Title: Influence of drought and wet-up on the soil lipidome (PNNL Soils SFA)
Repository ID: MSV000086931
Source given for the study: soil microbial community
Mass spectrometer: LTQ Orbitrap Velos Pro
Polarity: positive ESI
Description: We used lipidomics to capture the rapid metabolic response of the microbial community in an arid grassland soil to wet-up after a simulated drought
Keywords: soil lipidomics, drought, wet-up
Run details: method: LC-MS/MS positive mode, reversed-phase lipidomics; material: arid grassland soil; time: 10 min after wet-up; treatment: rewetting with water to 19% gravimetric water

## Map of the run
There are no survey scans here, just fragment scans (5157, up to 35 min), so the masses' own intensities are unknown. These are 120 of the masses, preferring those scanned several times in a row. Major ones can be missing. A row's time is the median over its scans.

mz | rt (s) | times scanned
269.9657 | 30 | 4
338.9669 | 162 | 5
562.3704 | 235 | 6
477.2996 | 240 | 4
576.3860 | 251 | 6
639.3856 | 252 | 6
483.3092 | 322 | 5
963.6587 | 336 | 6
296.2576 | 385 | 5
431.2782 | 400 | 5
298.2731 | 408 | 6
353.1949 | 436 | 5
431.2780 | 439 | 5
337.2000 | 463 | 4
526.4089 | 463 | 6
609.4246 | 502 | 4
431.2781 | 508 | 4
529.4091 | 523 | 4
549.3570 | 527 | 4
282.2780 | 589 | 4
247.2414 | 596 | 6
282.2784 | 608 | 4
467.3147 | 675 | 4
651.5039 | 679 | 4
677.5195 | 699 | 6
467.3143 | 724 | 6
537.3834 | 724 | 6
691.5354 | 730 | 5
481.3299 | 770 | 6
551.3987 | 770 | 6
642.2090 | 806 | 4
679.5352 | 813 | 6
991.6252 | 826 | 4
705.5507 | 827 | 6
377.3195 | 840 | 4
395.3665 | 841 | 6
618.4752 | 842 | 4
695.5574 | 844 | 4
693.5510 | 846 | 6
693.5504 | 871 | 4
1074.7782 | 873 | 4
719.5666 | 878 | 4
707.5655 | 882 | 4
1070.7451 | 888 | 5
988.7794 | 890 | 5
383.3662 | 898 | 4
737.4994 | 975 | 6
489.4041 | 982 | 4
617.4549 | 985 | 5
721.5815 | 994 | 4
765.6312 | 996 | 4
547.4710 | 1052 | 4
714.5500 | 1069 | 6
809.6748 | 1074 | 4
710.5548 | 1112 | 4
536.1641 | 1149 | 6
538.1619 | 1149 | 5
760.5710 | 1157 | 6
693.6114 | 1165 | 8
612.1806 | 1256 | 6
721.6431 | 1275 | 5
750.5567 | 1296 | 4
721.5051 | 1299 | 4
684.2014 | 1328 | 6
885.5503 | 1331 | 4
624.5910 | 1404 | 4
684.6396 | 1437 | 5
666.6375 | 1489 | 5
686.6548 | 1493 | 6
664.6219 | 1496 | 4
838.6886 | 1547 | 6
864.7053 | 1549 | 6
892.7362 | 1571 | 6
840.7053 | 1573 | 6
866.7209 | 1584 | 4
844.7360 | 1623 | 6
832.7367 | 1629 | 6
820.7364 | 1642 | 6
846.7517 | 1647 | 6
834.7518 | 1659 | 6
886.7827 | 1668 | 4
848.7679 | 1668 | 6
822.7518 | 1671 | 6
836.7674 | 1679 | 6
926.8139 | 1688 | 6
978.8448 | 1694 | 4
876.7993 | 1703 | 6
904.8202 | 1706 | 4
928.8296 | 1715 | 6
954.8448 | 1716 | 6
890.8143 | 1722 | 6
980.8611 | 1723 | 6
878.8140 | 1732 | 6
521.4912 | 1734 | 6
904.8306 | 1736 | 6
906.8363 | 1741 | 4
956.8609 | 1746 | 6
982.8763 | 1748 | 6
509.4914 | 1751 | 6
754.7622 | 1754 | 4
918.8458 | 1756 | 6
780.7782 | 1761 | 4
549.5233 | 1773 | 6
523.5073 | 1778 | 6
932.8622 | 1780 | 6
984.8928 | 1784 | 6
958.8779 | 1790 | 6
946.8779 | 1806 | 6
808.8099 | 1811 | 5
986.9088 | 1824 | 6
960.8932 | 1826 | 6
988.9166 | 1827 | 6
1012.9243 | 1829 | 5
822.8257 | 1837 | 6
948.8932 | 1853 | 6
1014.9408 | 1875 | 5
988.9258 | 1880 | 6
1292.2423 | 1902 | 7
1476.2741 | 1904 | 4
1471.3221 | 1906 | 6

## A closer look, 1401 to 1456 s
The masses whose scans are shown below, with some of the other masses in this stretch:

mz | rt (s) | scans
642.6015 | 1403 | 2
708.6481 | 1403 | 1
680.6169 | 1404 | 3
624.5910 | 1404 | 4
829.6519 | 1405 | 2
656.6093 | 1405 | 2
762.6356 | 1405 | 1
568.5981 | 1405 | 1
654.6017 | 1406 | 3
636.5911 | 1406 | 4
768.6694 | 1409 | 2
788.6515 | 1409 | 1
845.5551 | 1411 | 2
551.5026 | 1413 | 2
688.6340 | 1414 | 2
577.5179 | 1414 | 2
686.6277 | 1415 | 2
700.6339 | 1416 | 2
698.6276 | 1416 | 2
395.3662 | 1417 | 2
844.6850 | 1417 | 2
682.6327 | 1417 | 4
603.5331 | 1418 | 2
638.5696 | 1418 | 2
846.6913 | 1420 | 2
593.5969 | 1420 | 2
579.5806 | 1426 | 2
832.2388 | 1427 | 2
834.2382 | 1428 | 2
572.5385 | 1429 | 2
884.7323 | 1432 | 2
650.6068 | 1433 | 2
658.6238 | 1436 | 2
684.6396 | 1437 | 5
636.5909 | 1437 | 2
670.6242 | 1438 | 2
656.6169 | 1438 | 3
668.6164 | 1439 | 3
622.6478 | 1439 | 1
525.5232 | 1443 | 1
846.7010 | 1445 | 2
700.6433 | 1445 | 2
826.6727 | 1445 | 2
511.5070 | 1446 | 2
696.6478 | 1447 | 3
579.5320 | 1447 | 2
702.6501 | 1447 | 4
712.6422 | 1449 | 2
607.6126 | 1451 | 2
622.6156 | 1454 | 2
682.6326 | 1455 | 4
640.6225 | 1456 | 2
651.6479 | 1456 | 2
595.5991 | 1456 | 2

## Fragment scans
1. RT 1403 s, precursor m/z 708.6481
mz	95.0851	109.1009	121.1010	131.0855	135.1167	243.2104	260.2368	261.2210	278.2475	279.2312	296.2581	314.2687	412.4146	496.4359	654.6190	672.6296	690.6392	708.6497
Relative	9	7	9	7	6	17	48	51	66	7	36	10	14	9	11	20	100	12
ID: Probably Cer 44:2;O4, C44H85NO5, as [M+H]+. Confidence 0.87.

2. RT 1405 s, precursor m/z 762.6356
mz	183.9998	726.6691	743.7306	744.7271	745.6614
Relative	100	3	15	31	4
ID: Tentative composition C43H89NO7P+. A better scan would help confirm this. Confidence 0.70.

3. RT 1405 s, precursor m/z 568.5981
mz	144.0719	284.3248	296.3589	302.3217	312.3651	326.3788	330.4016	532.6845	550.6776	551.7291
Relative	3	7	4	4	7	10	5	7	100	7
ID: Likely inorganic or metal-containing ion. A better scan would help confirm this. Confidence 0.78.

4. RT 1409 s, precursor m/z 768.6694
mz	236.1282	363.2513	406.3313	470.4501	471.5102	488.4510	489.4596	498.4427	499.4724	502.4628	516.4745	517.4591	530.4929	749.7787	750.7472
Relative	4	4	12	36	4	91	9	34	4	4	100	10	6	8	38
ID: The ion is C46H90NO7+. A better scan would help confirm this.

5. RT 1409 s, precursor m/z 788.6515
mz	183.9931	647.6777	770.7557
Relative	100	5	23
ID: Tentative composition C45H91NO7P+. A better scan would help confirm this.

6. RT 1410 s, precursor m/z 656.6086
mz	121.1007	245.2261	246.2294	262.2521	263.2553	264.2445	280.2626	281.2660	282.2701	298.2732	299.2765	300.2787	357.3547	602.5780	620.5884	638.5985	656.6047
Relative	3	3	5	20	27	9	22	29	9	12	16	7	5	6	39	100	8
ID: Tentative composition C40H80NO5+. The selected precursor is its M+2 isotope peak.

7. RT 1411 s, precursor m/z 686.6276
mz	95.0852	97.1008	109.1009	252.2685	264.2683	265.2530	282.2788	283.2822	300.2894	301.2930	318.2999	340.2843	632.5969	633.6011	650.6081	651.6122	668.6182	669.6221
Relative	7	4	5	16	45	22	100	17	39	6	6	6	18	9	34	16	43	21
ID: Assigned ions: 668.6182 C41H82NO5+, 300.2894 C18H38NO2+, 282.2788 C18H36NO+, 264.2683 C18H34N+. A weak lead: Cer 41:0;O5, C41H83NO6, [M+H]+. Confidence 0.77.

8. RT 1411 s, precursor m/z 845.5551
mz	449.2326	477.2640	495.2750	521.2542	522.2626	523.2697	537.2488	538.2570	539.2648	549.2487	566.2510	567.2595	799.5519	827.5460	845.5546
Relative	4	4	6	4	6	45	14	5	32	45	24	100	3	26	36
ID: Fragments: 567.2595 C33H35N4O5+, 549.2487 C33H33N4O4+, 523.2697 C32H35N4O3+. C53H73N4O5+; most likely C53H72N4O5 as [M+H]+. No structure assigned. Confidence 0.73. Class: Tetrapyrroles and derivatives.

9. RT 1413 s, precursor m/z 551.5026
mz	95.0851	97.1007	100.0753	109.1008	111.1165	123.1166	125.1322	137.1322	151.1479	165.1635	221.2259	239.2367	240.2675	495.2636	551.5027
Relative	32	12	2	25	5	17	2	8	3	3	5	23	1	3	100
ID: Assigned product ions: 239.2367 C16H31O+, 109.1008 C8H13+, 95.0851 C7H11+. The ion is C35H67O4+. Confidence 1.00. Class: Glycerolipids.

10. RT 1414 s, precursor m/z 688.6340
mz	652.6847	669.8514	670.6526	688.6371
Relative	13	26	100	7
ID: The ion is C41H84NO6+. The selected precursor is its M+2 isotope peak.

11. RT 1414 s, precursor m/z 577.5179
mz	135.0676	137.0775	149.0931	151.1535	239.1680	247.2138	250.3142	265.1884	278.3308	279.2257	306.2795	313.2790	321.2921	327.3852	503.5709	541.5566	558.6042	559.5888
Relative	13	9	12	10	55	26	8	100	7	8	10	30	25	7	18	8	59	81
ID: The ion is C37H69O4+. A better scan would help confirm this. Much of the strong signal is not assigned to this ion.

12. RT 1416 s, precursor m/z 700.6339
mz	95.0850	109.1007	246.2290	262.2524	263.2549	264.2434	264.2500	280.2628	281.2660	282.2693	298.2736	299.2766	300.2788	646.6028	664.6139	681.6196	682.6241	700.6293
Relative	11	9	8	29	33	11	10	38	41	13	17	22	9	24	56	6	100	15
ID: Tentative composition C42H84NO6+. The selected precursor is its M+2 isotope peak.

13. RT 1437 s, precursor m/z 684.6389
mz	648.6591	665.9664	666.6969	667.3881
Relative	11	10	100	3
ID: The ion is C42H84NO5+. The selected precursor is its M+2 isotope peak.

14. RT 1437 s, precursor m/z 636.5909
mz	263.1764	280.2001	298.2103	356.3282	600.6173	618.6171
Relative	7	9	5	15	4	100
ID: Tentative composition C40H78NO4+. A better scan would help confirm this. Much of the strong signal is not assigned to this ion.

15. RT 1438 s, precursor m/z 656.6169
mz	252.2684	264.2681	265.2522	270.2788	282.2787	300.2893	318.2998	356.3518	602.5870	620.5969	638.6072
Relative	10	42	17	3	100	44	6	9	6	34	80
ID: A weak lead: Cer 40:0;O4, C40H81NO5, [M+H]+. Confidence 0.55.

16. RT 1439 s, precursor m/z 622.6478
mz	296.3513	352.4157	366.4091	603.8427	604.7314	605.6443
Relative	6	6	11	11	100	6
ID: Likely inorganic or metal-containing ion. Confidence 0.80.

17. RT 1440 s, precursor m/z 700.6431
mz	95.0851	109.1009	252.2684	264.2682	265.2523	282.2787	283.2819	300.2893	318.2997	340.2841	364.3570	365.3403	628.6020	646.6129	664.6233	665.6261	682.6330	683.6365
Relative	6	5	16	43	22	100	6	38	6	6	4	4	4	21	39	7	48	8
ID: C42H86NO6+; most likely C42H85NO6 as [M+H]+. No structure assigned. Confidence 0.99. Class: Sphingolipids.

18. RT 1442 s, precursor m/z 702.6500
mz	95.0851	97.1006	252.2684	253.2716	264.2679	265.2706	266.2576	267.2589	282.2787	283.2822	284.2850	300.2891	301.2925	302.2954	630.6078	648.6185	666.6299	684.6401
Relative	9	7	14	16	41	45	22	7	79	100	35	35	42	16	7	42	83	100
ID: The ion is C42H86NO6+. The selected precursor is its M+2 isotope peak.

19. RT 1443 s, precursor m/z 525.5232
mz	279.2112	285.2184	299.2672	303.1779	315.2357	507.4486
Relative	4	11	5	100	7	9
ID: The ion is C34H69O3+. A better scan would help confirm this. Much of the strong signal is not assigned to this ion.

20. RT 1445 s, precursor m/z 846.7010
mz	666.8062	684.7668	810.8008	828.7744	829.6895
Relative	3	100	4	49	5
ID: Tentative composition C48H96NO10+. A better scan would help confirm this. Much of the strong signal is not assigned to this ion.

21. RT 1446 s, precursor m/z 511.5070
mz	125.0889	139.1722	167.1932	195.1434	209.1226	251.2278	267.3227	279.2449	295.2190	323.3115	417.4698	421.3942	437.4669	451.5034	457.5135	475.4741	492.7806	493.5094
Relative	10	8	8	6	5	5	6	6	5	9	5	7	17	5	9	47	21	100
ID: Tentative composition C33H67O3+. A better scan would help confirm this.

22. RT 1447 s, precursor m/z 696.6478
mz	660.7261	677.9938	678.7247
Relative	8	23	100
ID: Tentative composition C43H86NO5+. Much of the strong signal is not assigned to this ion.

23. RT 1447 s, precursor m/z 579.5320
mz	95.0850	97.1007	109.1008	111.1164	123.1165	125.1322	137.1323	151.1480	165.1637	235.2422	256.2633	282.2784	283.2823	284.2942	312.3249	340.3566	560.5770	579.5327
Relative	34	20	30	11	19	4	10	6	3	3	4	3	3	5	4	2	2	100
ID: Tentative composition C37H71O4+.

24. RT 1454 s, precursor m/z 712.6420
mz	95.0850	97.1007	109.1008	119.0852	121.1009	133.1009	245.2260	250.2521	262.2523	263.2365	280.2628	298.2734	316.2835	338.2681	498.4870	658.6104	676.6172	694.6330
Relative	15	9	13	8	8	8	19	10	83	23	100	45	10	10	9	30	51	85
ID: A weak lead: Cer 43:1;O5, C43H85NO6, [M+H]+. Confidence 0.79.

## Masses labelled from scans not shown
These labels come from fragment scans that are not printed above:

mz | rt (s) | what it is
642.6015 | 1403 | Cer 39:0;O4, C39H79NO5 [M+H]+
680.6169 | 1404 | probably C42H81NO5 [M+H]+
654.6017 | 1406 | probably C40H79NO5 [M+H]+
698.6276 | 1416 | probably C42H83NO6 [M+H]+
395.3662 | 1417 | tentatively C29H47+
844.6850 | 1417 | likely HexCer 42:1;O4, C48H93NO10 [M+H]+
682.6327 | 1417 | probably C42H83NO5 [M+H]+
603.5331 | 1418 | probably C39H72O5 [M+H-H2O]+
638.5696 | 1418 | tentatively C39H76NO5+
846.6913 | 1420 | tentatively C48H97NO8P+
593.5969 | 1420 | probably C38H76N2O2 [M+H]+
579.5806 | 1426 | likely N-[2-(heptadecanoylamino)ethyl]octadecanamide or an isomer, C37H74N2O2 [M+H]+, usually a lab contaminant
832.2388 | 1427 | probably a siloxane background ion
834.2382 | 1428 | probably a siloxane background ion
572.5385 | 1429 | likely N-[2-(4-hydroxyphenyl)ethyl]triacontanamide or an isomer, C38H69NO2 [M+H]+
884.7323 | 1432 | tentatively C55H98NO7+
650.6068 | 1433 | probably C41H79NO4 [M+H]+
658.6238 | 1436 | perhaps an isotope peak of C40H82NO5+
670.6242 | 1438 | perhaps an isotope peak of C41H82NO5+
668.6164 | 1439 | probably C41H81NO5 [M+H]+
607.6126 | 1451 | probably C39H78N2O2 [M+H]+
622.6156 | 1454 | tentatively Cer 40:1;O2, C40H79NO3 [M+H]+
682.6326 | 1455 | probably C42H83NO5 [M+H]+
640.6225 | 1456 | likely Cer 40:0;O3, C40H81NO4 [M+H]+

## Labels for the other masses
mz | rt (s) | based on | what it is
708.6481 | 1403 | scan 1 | likely Cer 44:2;O4, C44H85NO5 [M+H]+
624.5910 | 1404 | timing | probably [M+H-H2O]+ of the molecule that gives 642.6015 (Cer 39:0;O4)
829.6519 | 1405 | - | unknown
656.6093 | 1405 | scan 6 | perhaps an isotope peak of C40H80NO5+
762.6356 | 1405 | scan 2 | tentatively C43H89NO7P+
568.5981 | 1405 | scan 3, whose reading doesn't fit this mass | unknown
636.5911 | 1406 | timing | probably [M+H-H2O]+ of the molecule that gives 654.6017 (C40H79NO5)
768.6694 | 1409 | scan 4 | probably C46H90NO7+
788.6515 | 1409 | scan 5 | tentatively C45H91NO7P+
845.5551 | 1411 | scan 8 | probably C53H72N4O5 [M+H]+
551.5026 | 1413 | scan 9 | C35H67O4+
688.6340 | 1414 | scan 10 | perhaps an isotope peak of C41H84NO6+
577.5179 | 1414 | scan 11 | probably C37H69O4+ (the spectrum may be mixed)
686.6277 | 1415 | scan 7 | tentatively Cer 41:0;O5, C41H83NO6 [M+H]+
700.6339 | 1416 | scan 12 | perhaps an isotope peak of C42H84NO6+
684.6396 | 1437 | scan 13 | perhaps an isotope peak of C42H84NO5+
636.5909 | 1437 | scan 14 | tentatively C40H78NO4+ (the spectrum may be mixed)
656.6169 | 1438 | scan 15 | tentatively Cer 40:0;O4, C40H81NO5 [M+H]+
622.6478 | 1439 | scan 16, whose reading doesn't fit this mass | unknown
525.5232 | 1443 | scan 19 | probably C34H69O3+ (the spectrum may be mixed)
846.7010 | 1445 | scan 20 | tentatively C48H96NO10+ (the spectrum may be mixed)
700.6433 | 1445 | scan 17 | probably C42H85NO6 [M+H]+
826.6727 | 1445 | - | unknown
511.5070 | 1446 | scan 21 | tentatively C33H67O3+
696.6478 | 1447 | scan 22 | tentatively C43H86NO5+ (the spectrum may be mixed)
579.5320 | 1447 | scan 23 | tentatively C37H71O4+
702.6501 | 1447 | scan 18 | perhaps an isotope peak of C42H86NO6+
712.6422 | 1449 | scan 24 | tentatively Cer 43:1;O5, C43H85NO6 [M+H]+
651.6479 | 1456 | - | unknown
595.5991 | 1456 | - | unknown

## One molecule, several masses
- At 1403 s, 2 masses probably come from one molecule, Cer 39:0;O4 (C39H79NO5): 642.6015 [M+H]+ and 624.5910 [M+H-H2O]+.
- At 1406 s, 2 masses probably come from one molecule, C40H79NO5: 654.6017 [M+H]+ and 636.5911 [M+H-H2O]+.